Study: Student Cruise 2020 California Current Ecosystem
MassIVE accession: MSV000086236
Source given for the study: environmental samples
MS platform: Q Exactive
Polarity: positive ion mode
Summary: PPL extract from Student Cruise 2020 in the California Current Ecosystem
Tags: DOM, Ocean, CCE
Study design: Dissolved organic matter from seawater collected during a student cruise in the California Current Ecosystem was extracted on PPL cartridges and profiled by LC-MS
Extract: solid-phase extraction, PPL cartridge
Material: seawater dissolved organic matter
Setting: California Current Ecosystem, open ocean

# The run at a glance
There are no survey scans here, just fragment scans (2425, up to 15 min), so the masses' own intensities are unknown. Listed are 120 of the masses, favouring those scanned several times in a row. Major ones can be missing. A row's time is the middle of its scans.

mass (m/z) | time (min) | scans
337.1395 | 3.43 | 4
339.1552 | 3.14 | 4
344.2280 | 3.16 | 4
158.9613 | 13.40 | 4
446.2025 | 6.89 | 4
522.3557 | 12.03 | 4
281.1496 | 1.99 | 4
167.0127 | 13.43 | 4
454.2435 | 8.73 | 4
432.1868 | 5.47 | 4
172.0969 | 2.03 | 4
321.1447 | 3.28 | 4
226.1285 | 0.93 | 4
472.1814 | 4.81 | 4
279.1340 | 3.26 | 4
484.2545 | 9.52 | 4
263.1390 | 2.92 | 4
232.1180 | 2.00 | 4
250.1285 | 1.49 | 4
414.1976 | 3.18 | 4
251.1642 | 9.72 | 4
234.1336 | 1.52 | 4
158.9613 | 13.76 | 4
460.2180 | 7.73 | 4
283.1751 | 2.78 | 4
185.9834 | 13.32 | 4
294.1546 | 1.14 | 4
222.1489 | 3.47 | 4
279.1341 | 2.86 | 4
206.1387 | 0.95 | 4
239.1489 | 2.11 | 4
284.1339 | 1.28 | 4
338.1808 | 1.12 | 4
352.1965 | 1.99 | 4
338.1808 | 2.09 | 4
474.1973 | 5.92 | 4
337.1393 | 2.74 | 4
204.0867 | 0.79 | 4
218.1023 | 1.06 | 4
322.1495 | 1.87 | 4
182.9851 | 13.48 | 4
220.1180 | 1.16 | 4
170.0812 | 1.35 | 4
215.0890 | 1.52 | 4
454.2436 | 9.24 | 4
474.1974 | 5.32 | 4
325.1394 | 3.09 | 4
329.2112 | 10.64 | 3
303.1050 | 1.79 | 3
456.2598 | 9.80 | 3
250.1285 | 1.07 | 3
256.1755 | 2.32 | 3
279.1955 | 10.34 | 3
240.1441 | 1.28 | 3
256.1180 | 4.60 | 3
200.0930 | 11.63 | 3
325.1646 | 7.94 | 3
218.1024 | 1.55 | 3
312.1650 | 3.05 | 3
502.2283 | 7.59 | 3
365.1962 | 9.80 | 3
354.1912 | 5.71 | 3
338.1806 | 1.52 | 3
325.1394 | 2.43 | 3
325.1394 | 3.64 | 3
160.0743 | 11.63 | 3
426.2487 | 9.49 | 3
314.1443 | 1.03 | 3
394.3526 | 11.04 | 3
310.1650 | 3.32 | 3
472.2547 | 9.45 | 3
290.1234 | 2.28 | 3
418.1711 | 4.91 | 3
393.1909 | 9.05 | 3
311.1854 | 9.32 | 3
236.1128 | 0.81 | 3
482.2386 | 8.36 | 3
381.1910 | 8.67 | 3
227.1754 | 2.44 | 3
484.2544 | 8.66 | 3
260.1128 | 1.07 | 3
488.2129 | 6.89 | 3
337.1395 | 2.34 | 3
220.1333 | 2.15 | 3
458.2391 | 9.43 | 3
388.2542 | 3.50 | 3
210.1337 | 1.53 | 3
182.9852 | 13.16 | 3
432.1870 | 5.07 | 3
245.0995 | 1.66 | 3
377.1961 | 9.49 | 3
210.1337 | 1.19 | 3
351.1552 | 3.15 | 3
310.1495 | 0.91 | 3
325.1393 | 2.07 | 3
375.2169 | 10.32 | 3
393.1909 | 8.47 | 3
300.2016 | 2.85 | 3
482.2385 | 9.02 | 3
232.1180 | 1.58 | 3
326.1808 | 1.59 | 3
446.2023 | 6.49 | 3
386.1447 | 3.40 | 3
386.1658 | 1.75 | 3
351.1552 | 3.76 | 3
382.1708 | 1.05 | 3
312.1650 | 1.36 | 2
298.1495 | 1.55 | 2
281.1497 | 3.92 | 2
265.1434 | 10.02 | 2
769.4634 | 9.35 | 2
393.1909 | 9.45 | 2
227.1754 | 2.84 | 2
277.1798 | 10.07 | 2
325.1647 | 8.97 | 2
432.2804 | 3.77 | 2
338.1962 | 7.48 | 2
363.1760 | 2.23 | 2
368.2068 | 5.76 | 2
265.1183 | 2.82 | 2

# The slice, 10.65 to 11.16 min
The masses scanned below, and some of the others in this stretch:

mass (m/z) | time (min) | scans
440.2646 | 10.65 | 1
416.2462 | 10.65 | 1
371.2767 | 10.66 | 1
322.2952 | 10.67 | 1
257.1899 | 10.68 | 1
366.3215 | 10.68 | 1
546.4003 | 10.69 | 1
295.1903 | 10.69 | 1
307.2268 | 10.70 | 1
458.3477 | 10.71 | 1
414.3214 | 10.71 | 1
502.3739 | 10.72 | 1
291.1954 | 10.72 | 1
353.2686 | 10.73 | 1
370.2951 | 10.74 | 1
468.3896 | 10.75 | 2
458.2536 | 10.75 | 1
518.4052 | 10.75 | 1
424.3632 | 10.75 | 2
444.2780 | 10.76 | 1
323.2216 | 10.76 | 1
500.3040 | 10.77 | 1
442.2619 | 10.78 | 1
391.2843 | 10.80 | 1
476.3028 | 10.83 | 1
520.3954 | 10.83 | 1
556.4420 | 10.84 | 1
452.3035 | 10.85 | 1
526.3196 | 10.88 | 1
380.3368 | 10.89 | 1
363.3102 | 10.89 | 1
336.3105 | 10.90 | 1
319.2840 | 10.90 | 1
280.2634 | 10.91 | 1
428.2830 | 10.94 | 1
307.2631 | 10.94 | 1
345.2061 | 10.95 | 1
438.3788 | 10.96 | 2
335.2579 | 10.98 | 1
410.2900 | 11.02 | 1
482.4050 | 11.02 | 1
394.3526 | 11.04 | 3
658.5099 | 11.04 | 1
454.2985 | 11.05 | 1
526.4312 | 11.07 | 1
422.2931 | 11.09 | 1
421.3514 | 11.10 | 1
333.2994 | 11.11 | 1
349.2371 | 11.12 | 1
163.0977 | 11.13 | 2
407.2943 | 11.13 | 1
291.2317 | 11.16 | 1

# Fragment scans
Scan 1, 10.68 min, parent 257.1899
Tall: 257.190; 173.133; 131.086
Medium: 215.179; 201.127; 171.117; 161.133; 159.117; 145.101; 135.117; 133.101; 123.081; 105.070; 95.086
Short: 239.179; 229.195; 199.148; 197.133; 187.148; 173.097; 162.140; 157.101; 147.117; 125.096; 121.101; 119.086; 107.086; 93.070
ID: Composition C18H25O+; not identified further.
Peak assignments: 93.070: C7H9+ loss of C11H16O; 95.086: C7H11+ loss of C11H14O; 105.070: C8H9+ loss of C10H16O; 107.086: C8H11+ loss of C10H14O; 119.086: C9H11+ loss of C9H14O; 121.101: C9H13+ loss of C9H12O; 123.081: C8H11O+ loss of C10H14; 125.096: C8H13O+ loss of C10H12; 131.086: C10H11+ loss of C8H14O; 133.101: C10H13+ loss of C8H12O; 135.117: C10H15+ loss of C8H10O; 145.101: C11H13+ loss of C7H12O; 147.117: C11H15+ loss of C7H10O; 157.101: C12H13+ loss of C6H12O; 159.117: C12H15+ loss of C6H10O; 161.133: C12H17+ loss of C6H8O; 171.117: C13H15+ loss of C5H10O; 173.097: C12H13O+ loss of C6H12; 173.133: C13H17+ loss of C5H8O; 187.148: C14H19+ loss of C4H6O; 197.133: C15H17+ loss of C3H8O; 199.148: C15H19+ loss of C3H6O; 201.127: C14H17O+ loss of C4H8; 215.179: C16H23+ loss of C2H2O; 229.195: C17H25+ loss of CO; 239.179: C18H23+ loss of H2O; 257.190: precursor

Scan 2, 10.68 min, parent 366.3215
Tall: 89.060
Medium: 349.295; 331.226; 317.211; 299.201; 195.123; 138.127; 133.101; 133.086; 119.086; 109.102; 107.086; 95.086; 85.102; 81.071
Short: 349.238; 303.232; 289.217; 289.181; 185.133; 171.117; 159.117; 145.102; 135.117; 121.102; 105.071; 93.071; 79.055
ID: Ion C19H44NO5+, likely [M+NH4]+ of C19H40O5; structure open. Class: Organooxygen compounds.
Peak assignments: 79.055: C6H7+; 81.071: C6H9+; 85.102: C6H13+; 93.071: C7H9+; 95.086: C7H11+; 105.071: C8H9+; 107.086: C8H11+; 109.102: C8H13+; 119.086: C9H11+; 121.102: C9H13+; 133.101: C10H13+; 135.117: C10H15+; 145.102: C11H13+; 159.117: C12H15+; 195.123: C8H19O5+ loss of C11H25N; 349.295: C19H41O5+ loss of NH3

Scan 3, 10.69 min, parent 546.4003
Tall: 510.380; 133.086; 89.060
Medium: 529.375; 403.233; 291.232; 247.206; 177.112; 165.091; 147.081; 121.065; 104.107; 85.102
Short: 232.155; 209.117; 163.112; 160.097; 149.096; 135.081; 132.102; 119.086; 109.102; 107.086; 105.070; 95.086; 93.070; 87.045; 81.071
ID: Composition C29H56NO8+; not identified further.
Peak assignments: 81.071: C6H9+; 85.102: C6H13+; 87.045: C4H7O2+; 93.070: C7H9+; 95.086: C7H11+; 105.070: C8H9+; 107.086: C8H11+; 109.102: C8H13+; 119.086: C9H11+; 121.065: C8H9O+; 135.081: C9H11O+; 147.081: C10H11O+; 149.096: C10H13O+; 160.097: C7H14NO3+; 163.112: C11H15O+; 165.091: C10H13O2+; 209.117: C12H17O3+; 232.155: C11H22NO4+; 247.206: C17H27O+; 291.232: C19H31O2+; 403.233: C20H35O8+ loss of C9H21N; 510.380: C29H52NO6+ loss of 2 H2O; 529.375: C29H53O8+ loss of NH3

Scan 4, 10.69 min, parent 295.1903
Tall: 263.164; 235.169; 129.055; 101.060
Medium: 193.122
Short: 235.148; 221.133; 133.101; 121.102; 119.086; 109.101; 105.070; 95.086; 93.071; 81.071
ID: Ion C17H27O4+, likely [M+H]+ of C17H26O4; structure open.
Peak assignments: 81.071: C6H9+; 95.086: C7H11+; 101.060: C5H9O2+ loss of C12H18O2; 109.101: C8H13+ loss of C9H14O4; 119.086: C9H11+ loss of C8H16O4; 129.055: C6H9O3+ loss of C11H18O; 133.101: C10H13+ loss of C7H14O4; 193.122: C12H17O2+ loss of C5H10O2; 235.169: C15H23O2+ loss of C2H4O2; 263.164: C16H23O3+ loss of CH4O

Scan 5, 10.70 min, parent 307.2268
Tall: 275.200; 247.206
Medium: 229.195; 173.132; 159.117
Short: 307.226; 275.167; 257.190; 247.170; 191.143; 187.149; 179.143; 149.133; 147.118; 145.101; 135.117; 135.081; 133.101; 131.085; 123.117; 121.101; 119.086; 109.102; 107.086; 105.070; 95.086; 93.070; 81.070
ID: Level 3: related to the [M+H-2H2O]+ ion of Canangalia H, COC(=O)C=C(C)CCC1C(C)(O)CCC(O)C1(C)C, with +C3H6O (+58.0419 Da). That gives C19H31O3+. Treat the relationship as a lead only.
Peak assignments: 81.070: C6H9+; 93.070: C7H9+; 95.086: C7H11+; 105.070: C8H9+; 107.086: C8H11+; 109.102: C8H13+ loss of C11H18O3; 119.086: C9H11+ loss of C10H20O3; 121.101: C9H13+ loss of C10H18O3; 123.117: C9H15+ loss of C10H16O3; 133.101: C10H13+ loss of C9H18O3; 135.117: C10H15+ loss of C9H16O3; 145.101: C11H13+ loss of C8H18O3; 147.118: C11H15+ loss of C8H16O3; 159.117: C12H15+ loss of C7H16O3; 173.132: C13H17+ loss of C6H14O3; 179.143: C12H19O+ loss of C7H12O2; 191.143: C13H19O+ loss of C6H12O2; 247.206: C17H27O+ loss of C2H4O2; 257.190: C18H25O+; 275.200: C18H27O2+ loss of CH4O; 307.226: precursor

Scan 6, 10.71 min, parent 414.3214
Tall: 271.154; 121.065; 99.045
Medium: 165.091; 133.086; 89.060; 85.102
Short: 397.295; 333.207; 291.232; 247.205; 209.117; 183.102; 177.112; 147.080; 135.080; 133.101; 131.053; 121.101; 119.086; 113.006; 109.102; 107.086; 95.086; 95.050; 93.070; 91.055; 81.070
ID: Ion C23H44NO5+, likely [M+NH4]+ of C23H40O5; structure open.
Peak assignments: 81.070: C6H9+; 85.102: C6H13+; 91.055: C7H7+; 93.070: C7H9+; 95.050: C6H7O+; 95.086: C7H11+; 99.045: C5H7O2+; 107.086: C8H11+; 119.086: C9H11+; 121.065: C8H9O+; 147.080: C10H11O+; 165.091: C10H13O2+; 183.102: C10H15O3+; 209.117: C12H17O3+; 271.154: C14H23O5+ loss of C9H21N; 397.295: C23H41O5+ loss of NH3

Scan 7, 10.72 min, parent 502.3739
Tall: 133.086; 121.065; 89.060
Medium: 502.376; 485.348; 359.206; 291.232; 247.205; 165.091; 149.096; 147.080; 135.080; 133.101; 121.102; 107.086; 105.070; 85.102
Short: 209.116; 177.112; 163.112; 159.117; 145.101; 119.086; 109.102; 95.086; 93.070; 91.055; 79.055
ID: Composition C27H52NO7+; not identified further.
Peak assignments: 79.055: C6H7+; 85.102: C6H13+; 91.055: C7H7+; 93.070: C7H9+; 95.086: C7H11+; 105.070: C8H9+; 107.086: C8H11+; 109.102: C8H13+; 119.086: C9H11+; 121.065: C8H9O+; 121.102: C9H13+; 133.101: C10H13+; 135.080: C9H11O+; 145.101: C11H13+; 147.080: C10H11O+; 149.096: C10H13O+; 159.117: C12H15+; 163.112: C11H15O+; 165.091: C10H13O2+; 247.205: C17H27O+; 359.206: C18H31O7+ loss of C9H21N; 485.348: C27H49O7+ loss of NH3; 502.376: precursor

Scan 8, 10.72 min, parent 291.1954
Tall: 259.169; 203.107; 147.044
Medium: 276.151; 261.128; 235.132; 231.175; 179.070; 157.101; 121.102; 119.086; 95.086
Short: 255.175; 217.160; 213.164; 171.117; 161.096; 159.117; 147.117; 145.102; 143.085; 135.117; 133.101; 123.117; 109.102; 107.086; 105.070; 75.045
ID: Composition C18H27O3+; not identified further.
Peak assignments: 75.045: C3H7O2+; 95.086: C7H11+ loss of C11H16O3; 105.070: C8H9+ loss of C10H18O3; 107.086: C8H11+ loss of C10H16O3; 109.102: C8H13+ loss of C10H14O3; 119.086: C9H11+ loss of C9H16O3; 121.102: C9H13+ loss of C9H14O3; 123.117: C9H15+ loss of C9H12O3; 133.101: C10H13+ loss of C8H14O3; 135.117: C10H15+ loss of C8H12O3; 143.085: C11H11+ loss of C7H16O3; 145.102: C11H13+ loss of C7H14O3; 147.044: C9H7O2+ loss of C9H20O; 147.117: C11H15+ loss of C7H12O3; 157.101: C12H13+ loss of C6H14O3; 159.117: C12H15+ loss of C6H12O3; 161.096: C11H13O+ loss of C7H14O2; 171.117: C13H15+ loss of C5H12O3; 179.070: C10H11O3+ loss of C8H16; 203.107: C13H15O2+ loss of C5H12O; 213.164: C16H21+ loss of C2H6O3; 217.160: C15H21O+ loss of C3H6O2; 231.175: C16H23O+ loss of C2H4O2; 255.175: C18H23O+ loss of 2 H2O; 259.169: C17H23O2+ loss of CH4O

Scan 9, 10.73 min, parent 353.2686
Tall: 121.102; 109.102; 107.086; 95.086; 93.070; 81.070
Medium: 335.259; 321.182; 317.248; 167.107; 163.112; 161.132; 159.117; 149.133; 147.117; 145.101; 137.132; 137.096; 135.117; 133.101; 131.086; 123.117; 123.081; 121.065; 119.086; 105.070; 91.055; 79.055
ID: Ion C21H37O4+, likely [M+H]+ of C21H36O4; structure open.
Peak assignments: 79.055: C6H7+; 81.070: C6H9+; 91.055: C7H7+; 93.070: C7H9+; 95.086: C7H11+; 105.070: C8H9+; 107.086: C8H11+; 109.102: C8H13+; 119.086: C9H11+; 121.065: C8H9O+; 121.102: C9H13+; 123.081: C8H11O+; 123.117: C9H15+; 131.086: C10H11+; 133.101: C10H13+; 135.117: C10H15+; 137.096: C9H13O+; 137.132: C10H17+; 145.101: C11H13+; 147.117: C11H15+; 149.133: C11H17+; 159.117: C12H15+; 161.132: C12H17+ loss of C9H20O4; 163.112: C11H15O+ loss of C10H22O3; 167.107: C10H15O2+ loss of C11H22O2; 317.248: C21H33O2+ loss of 2 H2O; 335.259: C21H35O3+ loss of H2O

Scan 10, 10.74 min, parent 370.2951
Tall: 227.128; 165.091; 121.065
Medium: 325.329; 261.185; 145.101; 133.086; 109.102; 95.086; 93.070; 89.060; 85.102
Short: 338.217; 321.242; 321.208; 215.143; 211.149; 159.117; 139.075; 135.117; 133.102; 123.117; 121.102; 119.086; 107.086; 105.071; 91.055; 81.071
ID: Comes out with scan 9, and the two masses fit one molecule, C21H36O4, as [M+H]+ there and [M+NH4]+ here. So this ion is probably C21H40NO4+.
Peak assignments: 81.071: C6H9+; 85.102: C6H13+; 91.055: C7H7+; 93.070: C7H9+; 95.086: C7H11+; 105.071: C8H9+; 107.086: C8H11+; 109.102: C8H13+; 119.086: C9H11+; 121.065: C8H9O+; 121.102: C9H13+; 123.117: C9H15+; 133.102: C10H13+; 135.117: C10H15+; 139.075: C8H11O2+; 145.101: C11H13+; 159.117: C12H15+; 165.091: C10H13O2+; 227.128: C12H19O4+ loss of C9H21N

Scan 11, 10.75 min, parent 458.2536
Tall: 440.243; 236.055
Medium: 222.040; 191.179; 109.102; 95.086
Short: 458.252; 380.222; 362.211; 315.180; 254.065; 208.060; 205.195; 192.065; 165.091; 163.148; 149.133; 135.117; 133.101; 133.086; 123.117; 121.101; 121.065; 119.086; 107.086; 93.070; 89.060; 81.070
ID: Composition C26H36NO6+; not identified further.
Peak assignments: 81.070: C6H9+; 93.070: C7H9+; 95.086: C7H11+; 107.086: C8H11+; 109.102: C8H13+; 119.086: C9H11+; 121.065: C8H9O+; 121.101: C9H13+; 123.117: C9H15+; 133.101: C10H13+; 135.117: C10H15+; 149.133: C11H17+; 163.148: C12H19+; 165.091: C10H13O2+; 191.179: C14H23+; 192.065: C10H10NO3+; 205.195: C15H25+; 208.060: C10H10NO4+; 222.040: C10H8NO5+; 236.055: C11H10NO5+; 254.065: C11H12NO6+; 315.180: C16H27O6+ loss of C10H9N; 362.211: C24H28NO2+; 380.222: C24H30NO3+ loss of C2H6O3; 440.243: C26H34NO5+ loss of H2O; 458.252: precursor

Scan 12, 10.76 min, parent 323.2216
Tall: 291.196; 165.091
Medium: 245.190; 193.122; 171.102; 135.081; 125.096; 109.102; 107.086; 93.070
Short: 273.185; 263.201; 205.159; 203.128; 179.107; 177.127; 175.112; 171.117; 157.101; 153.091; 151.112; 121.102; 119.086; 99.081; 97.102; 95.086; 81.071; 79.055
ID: Composition C19H31O4+; not identified further.
Peak assignments: 79.055: C6H7+; 81.071: C6H9+; 93.070: C7H9+; 95.086: C7H11+; 97.102: C7H13+; 99.081: C6H11O+; 107.086: C8H11+; 109.102: C8H13+; 119.086: C9H11+; 121.102: C9H13+; 125.096: C8H13O+ loss of C11H18O3; 135.081: C9H11O+ loss of C10H20O3; 151.112: C10H15O+ loss of C9H16O3; 153.091: C9H13O2+ loss of C10H18O2; 157.101: C12H13+; 165.091: C10H13O2+ loss of C9H18O2; 171.102: C9H15O3+ loss of C10H16O; 171.117: C13H15+; 175.112: C12H15O+ loss of C7H16O3; 177.127: C12H17O+ loss of C7H14O3; 179.107: C11H15O2+ loss of C8H16O2; 193.122: C12H17O2+ loss of C7H14O2; 203.128: C10H19O4+ loss of C9H12; 205.159: C14H21O+ loss of C5H10O3; 245.190: C17H25O+ loss of C2H6O3; 263.201: C17H27O2+ loss of C2H4O2; 273.185: C18H25O2+; 291.196: C18H27O3+ loss of CH4O

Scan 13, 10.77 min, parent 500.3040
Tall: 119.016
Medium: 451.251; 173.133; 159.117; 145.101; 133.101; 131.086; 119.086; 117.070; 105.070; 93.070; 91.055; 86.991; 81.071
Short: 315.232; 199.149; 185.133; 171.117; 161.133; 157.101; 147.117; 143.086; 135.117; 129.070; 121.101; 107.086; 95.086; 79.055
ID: Ion C26H46NO6S+, likely [M+NH4]+ of C26H42O6S; structure open.
Peak assignments: 79.055: C6H7+; 81.071: C6H9+; 86.991: C3H3OS+; 91.055: C7H7+; 93.070: C7H9+; 95.086: C7H11+; 105.070: C8H9+; 107.086: C8H11+; 117.070: C9H9+; 119.016: C4H7O2S+; 119.086: C9H11+; 121.101: C9H13+; 129.070: C10H9+; 131.086: C10H11+; 133.101: C10H13+; 135.117: C10H15+; 143.086: C11H11+; 145.101: C11H13+; 147.117: C11H15+; 157.101: C12H13+; 159.117: C12H15+; 161.133: C12H17+; 171.117: C13H15+; 173.133: C13H17+; 185.133: C14H17+; 199.149: C15H19+; 315.232: C21H31O2+; 451.251: C25H39O5S+

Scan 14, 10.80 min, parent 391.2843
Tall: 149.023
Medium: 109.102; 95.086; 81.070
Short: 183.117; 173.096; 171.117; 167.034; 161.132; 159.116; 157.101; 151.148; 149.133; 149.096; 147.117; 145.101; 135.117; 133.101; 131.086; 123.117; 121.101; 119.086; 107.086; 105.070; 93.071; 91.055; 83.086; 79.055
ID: Composition C24H39O4+; not identified further.
Peak assignments: 79.055: C6H7+; 81.070: C6H9+; 83.086: C6H11+; 91.055: C7H7+; 93.071: C7H9+; 95.086: C7H11+; 105.070: C8H9+; 107.086: C8H11+; 109.102: C8H13+; 119.086: C9H11+; 121.101: C9H13+; 123.117: C9H15+; 131.086: C10H11+; 133.101: C10H13+; 135.117: C10H15+; 145.101: C11H13+; 147.117: C11H15+; 149.023: C8H5O3+; 149.096: C10H13O+; 149.133: C11H17+; 151.148: C11H19+; 157.101: C12H13+; 159.116: C12H15+; 161.132: C12H17+; 167.034: C8H7O4+; 171.117: C13H15+; 173.096: C12H13O+; 183.117: C14H15+

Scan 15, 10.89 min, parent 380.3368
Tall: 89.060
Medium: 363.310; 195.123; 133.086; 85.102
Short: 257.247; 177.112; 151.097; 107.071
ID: Likely 3,6,9,12-Tetraoxatetracosan-1-ol, CCCCCCCCCCCCOCCOCCOCCOCCO or a close isomer (C20H42O5, [M+NH4]+). Class: Organooxygen compounds.
Peak assignments: 85.102: C6H13+; 107.071: C4H11O3+; 151.097: C6H15O4+; 195.123: C8H19O5+ loss of C12H27N; 363.310: C20H43O5+ loss of NH3

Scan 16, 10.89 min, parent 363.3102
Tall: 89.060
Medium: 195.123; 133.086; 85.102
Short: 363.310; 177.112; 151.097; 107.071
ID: Elutes with scan 15, and together they fit one molecule, C20H42O5, as [M+NH4]+ there and [M+H]+ here. So this ion is probably C20H43O5+.
Peak assignments: 85.102: C6H13+; 107.071: C4H11O3+; 151.097: C6H15O4+; 195.123: C8H19O5+ loss of C12H24; 363.310: precursor

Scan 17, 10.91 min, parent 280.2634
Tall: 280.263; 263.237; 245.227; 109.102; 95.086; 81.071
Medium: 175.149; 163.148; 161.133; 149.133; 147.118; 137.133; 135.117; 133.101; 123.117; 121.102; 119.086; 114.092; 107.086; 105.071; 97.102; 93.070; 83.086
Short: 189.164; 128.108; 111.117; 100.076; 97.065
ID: Composition C18H34NO+; not identified further.
Peak assignments: 81.071: C6H9+ loss of C12H25NO; 83.086: C6H11+ loss of C12H23NO; 93.070: C7H9+ loss of C11H25NO; 95.086: C7H11+ loss of C11H23NO; 97.065: C6H9O+ loss of C12H25N; 97.102: C7H13+ loss of C11H21NO; 100.076: C5H10NO+ loss of C13H24; 105.071: C8H9+; 107.086: C8H11+ loss of C10H23NO; 109.102: C8H13+ loss of C10H21NO; 111.117: C8H15+ loss of C10H19NO; 114.092: C6H12NO+ loss of C12H22; 119.086: C9H11+; 121.102: C9H13+ loss of C9H21NO; 123.117: C9H15+ loss of C9H19NO; 128.108: C7H14NO+ loss of C11H20; 133.101: C10H13+; 135.117: C10H15+ loss of C8H19NO; 137.133: C10H17+ loss of C8H17NO; 147.118: C11H15+; 149.133: C11H17+ loss of C7H17NO; 163.148: C12H19+ loss of C6H15NO; 245.227: C18H29+ loss of H2O + NH3; 263.237: C18H31O+ loss of NH3; 280.263: precursor

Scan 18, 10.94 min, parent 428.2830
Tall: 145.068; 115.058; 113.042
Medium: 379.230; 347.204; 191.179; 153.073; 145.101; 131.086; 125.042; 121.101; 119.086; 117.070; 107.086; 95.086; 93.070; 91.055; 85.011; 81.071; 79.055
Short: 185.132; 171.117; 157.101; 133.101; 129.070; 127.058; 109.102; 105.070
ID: Ion C23H42NO4S+, likely [M+NH4]+ of C23H38O4S; structure open.
Peak assignments: 79.055: C6H7+; 81.071: C6H9+; 85.011: C4H5S+; 91.055: C7H7+; 93.070: C7H9+; 95.086: C7H11+; 105.070: C8H9+; 107.086: C8H11+; 109.102: C8H13+; 113.042: C6H9S+; 115.058: C6H11S+; 117.070: C9H9+; 119.086: C9H11+; 121.101: C9H13+; 125.042: C7H9S+; 127.058: C7H11S+; 129.070: C10H9+; 131.086: C10H11+; 133.101: C10H13+; 145.068: C7H13OS+; 145.101: C11H13+; 153.073: C9H13S+; 157.101: C12H13+; 171.117: C13H15+; 185.132: C14H17+; 191.179: C14H23+; 347.204: C21H31O2S+; 379.230: C22H35O3S+

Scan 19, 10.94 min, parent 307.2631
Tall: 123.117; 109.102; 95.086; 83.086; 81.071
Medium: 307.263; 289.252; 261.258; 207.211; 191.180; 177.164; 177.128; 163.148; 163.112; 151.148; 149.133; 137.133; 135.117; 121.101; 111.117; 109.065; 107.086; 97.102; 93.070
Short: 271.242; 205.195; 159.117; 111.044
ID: Composition C20H35O2+; not identified further.
Peak assignments: 81.071: C6H9+; 83.086: C6H11+; 93.070: C7H9+; 95.086: C7H11+; 97.102: C7H13+; 107.086: C8H11+; 109.065: C7H9O+ loss of C13H26O; 109.102: C8H13+ loss of C12H22O2; 111.044: C6H7O2+ loss of C14H28; 111.117: C8H15+ loss of C12H20O2; 121.101: C9H13+ loss of C11H22O2; 123.117: C9H15+ loss of C11H20O2; 135.117: C10H15+ loss of C10H20O2; 137.133: C10H17+ loss of C10H18O2; 149.133: C11H17+ loss of C9H18O2; 151.148: C11H19+ loss of C9H16O2; 159.117: C12H15+; 163.112: C11H15O+ loss of C9H20O; 163.148: C12H19+ loss of C8H16O2; 177.128: C12H17O+ loss of C8H18O; 177.164: C13H21+ loss of C7H14O2; 191.180: C14H23+ loss of C6H12O2; 205.195: C15H25+ loss of C5H10O2; 207.211: C15H27+ loss of C5H8O2; 261.258: C19H33+ loss of CH2O2; 271.242: C20H31+ loss of 2 H2O; 289.252: C20H33O+ loss of H2O; 307.263: precursor

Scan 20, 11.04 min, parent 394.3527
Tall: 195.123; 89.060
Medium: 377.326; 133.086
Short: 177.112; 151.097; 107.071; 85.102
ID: Ion C21H48NO5+, likely [M+NH4]+ of C21H44O5; structure open.
Peak assignments: 85.102: C6H13+; 107.071: C4H11O3+; 151.097: C6H15O4+; 195.123: C8H19O5+ loss of C13H29N; 377.326: C21H45O5+ loss of NH3
Candidates for C21H44O5 [M+NH4]+, with the chance of each: 2-[2-[2-(2-tridecoxyethoxy)ethoxy]ethoxy]ethanol, CCCCCCCCCCCCCOCCOCCOCCOCCO (13%); 2-[2-[2-(2-tridecan-7-yloxyethoxy)ethoxy]ethoxy]ethanol, CCCCCCC(CCCCCC)OCCOCCOCCOCCO (6%); CCCCCCCCCCCC(C)OCCOCCOCCOCCO (in silico) (4%); other (77%)

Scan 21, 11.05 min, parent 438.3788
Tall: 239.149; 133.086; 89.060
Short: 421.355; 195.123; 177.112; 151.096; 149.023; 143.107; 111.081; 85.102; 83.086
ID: Ion C23H52NO6+, likely [M+NH4]+ of C23H48O6; structure open.
Peak assignments: 83.086: C6H11+; 85.102: C6H13+; 111.081: C7H11O+; 143.107: C8H15O2+; 151.096: C6H15O4+; 195.123: C8H19O5+; 239.149: C10H23O6+ loss of C13H29N
Candidates for C23H48O6 [M+NH4]+, with the chance of each: 2-[2-[2-[2-(2-tridecoxyethoxy)ethoxy]ethoxy]ethoxy]ethanol, CCCCCCCCCCCCCOCCOCCOCCOCCOCCO (22%); CCCCCCCCCCCC(C)OCCOCCOCCOCCOCCO (in silico) (5%); other (73%)

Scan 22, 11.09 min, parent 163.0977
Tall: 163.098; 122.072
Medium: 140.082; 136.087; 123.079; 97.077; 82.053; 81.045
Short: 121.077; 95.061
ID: Composition C8H11N4+; not identified further.
Peak assignments: 81.045: C4H5N2+ loss of C4H6N2; 95.061: C5H7N2+ loss of C3H4N2; 97.077: C5H9N2+ loss of C3H2N2; 122.072: C6H8N3+ loss of C2H3N; 123.079: C6H9N3+•; 136.087: C7H10N3+ loss of HCN; 163.098: precursor

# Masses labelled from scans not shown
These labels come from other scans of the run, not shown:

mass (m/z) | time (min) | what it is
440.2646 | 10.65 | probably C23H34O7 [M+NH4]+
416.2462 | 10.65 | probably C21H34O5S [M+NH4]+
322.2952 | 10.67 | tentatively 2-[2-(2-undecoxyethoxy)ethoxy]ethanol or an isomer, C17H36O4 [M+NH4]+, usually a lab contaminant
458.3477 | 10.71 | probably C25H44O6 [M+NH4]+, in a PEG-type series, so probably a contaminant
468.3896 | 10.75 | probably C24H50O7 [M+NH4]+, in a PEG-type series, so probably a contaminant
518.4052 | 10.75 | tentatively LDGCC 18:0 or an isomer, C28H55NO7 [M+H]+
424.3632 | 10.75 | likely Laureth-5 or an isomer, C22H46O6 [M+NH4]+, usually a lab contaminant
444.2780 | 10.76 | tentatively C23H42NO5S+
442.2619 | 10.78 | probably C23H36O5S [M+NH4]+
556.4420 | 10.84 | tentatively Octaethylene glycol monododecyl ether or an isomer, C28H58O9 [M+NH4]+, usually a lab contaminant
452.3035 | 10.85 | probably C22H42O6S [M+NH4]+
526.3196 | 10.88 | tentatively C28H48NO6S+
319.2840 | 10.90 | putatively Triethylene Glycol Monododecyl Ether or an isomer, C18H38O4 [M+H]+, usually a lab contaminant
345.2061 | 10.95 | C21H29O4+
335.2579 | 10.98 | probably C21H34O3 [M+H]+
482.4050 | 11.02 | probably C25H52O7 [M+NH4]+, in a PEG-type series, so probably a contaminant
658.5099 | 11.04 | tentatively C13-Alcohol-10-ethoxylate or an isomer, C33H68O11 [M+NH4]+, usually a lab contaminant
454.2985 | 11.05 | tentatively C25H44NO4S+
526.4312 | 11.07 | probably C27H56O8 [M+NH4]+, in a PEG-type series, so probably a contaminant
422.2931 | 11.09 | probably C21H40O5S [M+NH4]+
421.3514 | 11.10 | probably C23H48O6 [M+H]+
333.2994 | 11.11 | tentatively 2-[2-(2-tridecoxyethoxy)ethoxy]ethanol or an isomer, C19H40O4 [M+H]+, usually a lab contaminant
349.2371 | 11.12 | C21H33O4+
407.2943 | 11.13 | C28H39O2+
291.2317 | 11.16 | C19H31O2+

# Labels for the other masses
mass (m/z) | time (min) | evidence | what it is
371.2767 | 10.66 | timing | probably [M+Na]+ of the molecule that gives 366.3215 (C19H40O5)
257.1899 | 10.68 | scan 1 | C18H25O+
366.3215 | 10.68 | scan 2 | probably C19H40O5 [M+NH4]+
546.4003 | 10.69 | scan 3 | C29H56NO8+, in a PEG-type series, so probably a contaminant
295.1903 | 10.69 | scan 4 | probably C17H26O4 [M+H]+
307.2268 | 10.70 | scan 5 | C19H31O3+
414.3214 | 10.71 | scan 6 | probably C23H40O5 [M+NH4]+, in a PEG-type series, so probably a contaminant
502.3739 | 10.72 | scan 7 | C27H52NO7+, in a PEG-type series, so probably a contaminant
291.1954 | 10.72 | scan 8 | C18H27O3+
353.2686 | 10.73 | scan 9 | probably C21H36O4 [M+H]+
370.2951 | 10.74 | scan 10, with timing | probably [M+NH4]+ of the molecule that gives 353.2686 (C21H36O4)
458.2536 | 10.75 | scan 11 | C26H36NO6+
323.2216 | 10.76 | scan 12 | C19H31O4+
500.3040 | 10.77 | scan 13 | probably C26H42O6S [M+NH4]+
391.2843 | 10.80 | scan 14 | C24H39O4+
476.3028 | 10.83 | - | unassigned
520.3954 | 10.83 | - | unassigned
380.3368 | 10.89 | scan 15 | likely 3,6,9,12-Tetraoxatetracosan-1-ol or an isomer, C20H42O5 [M+NH4]+, usually a lab contaminant
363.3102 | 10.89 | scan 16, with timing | probably [M+H]+ of the molecule that gives 380.3368 (likely 3,6,9,12-Tetraoxatetracosan-1-ol or an isomer), usually a lab contaminant
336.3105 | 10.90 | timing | probably [M+NH4]+ of the molecule that gives 319.2840 (putatively Triethylene Glycol Monododecyl Ether or an isomer), usually a lab contaminant
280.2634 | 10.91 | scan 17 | C18H34NO+
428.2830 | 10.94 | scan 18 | probably C23H38O4S [M+NH4]+
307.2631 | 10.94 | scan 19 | C20H35O2+
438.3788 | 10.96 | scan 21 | probably C23H48O6 [M+NH4]+, in a PEG-type series, so probably a contaminant
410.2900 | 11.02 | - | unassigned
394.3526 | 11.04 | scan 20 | probably C21H44O5 [M+NH4]+, in a PEG-type series, so probably a contaminant
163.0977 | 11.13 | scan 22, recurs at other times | C8H11N4+ (perhaps background, or a peak's tail)

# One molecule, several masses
- At 10.68 min, 2 masses probably come from one molecule, C19H40O5: 366.3215 [M+NH4]+ and 371.2767 [M+Na]+.
- At 10.73 min, 2 masses probably come from one molecule, C21H36O4: 353.2686 [M+H]+ and 370.2951 [M+NH4]+.
- At 10.89 min, 2 masses probably come from one molecule, likely 3,6,9,12-Tetraoxatetracosan-1-ol or an isomer (C20H42O5), usually a lab contaminant: 380.3368 [M+NH4]+ and 363.3102 [M+H]+.
- At 10.90 min, 2 masses probably come from one molecule, putatively Triethylene Glycol Monododecyl Ether or an isomer (C18H38O4), usually a lab contaminant: 319.2840 [M+H]+ and 336.3105 [M+NH4]+.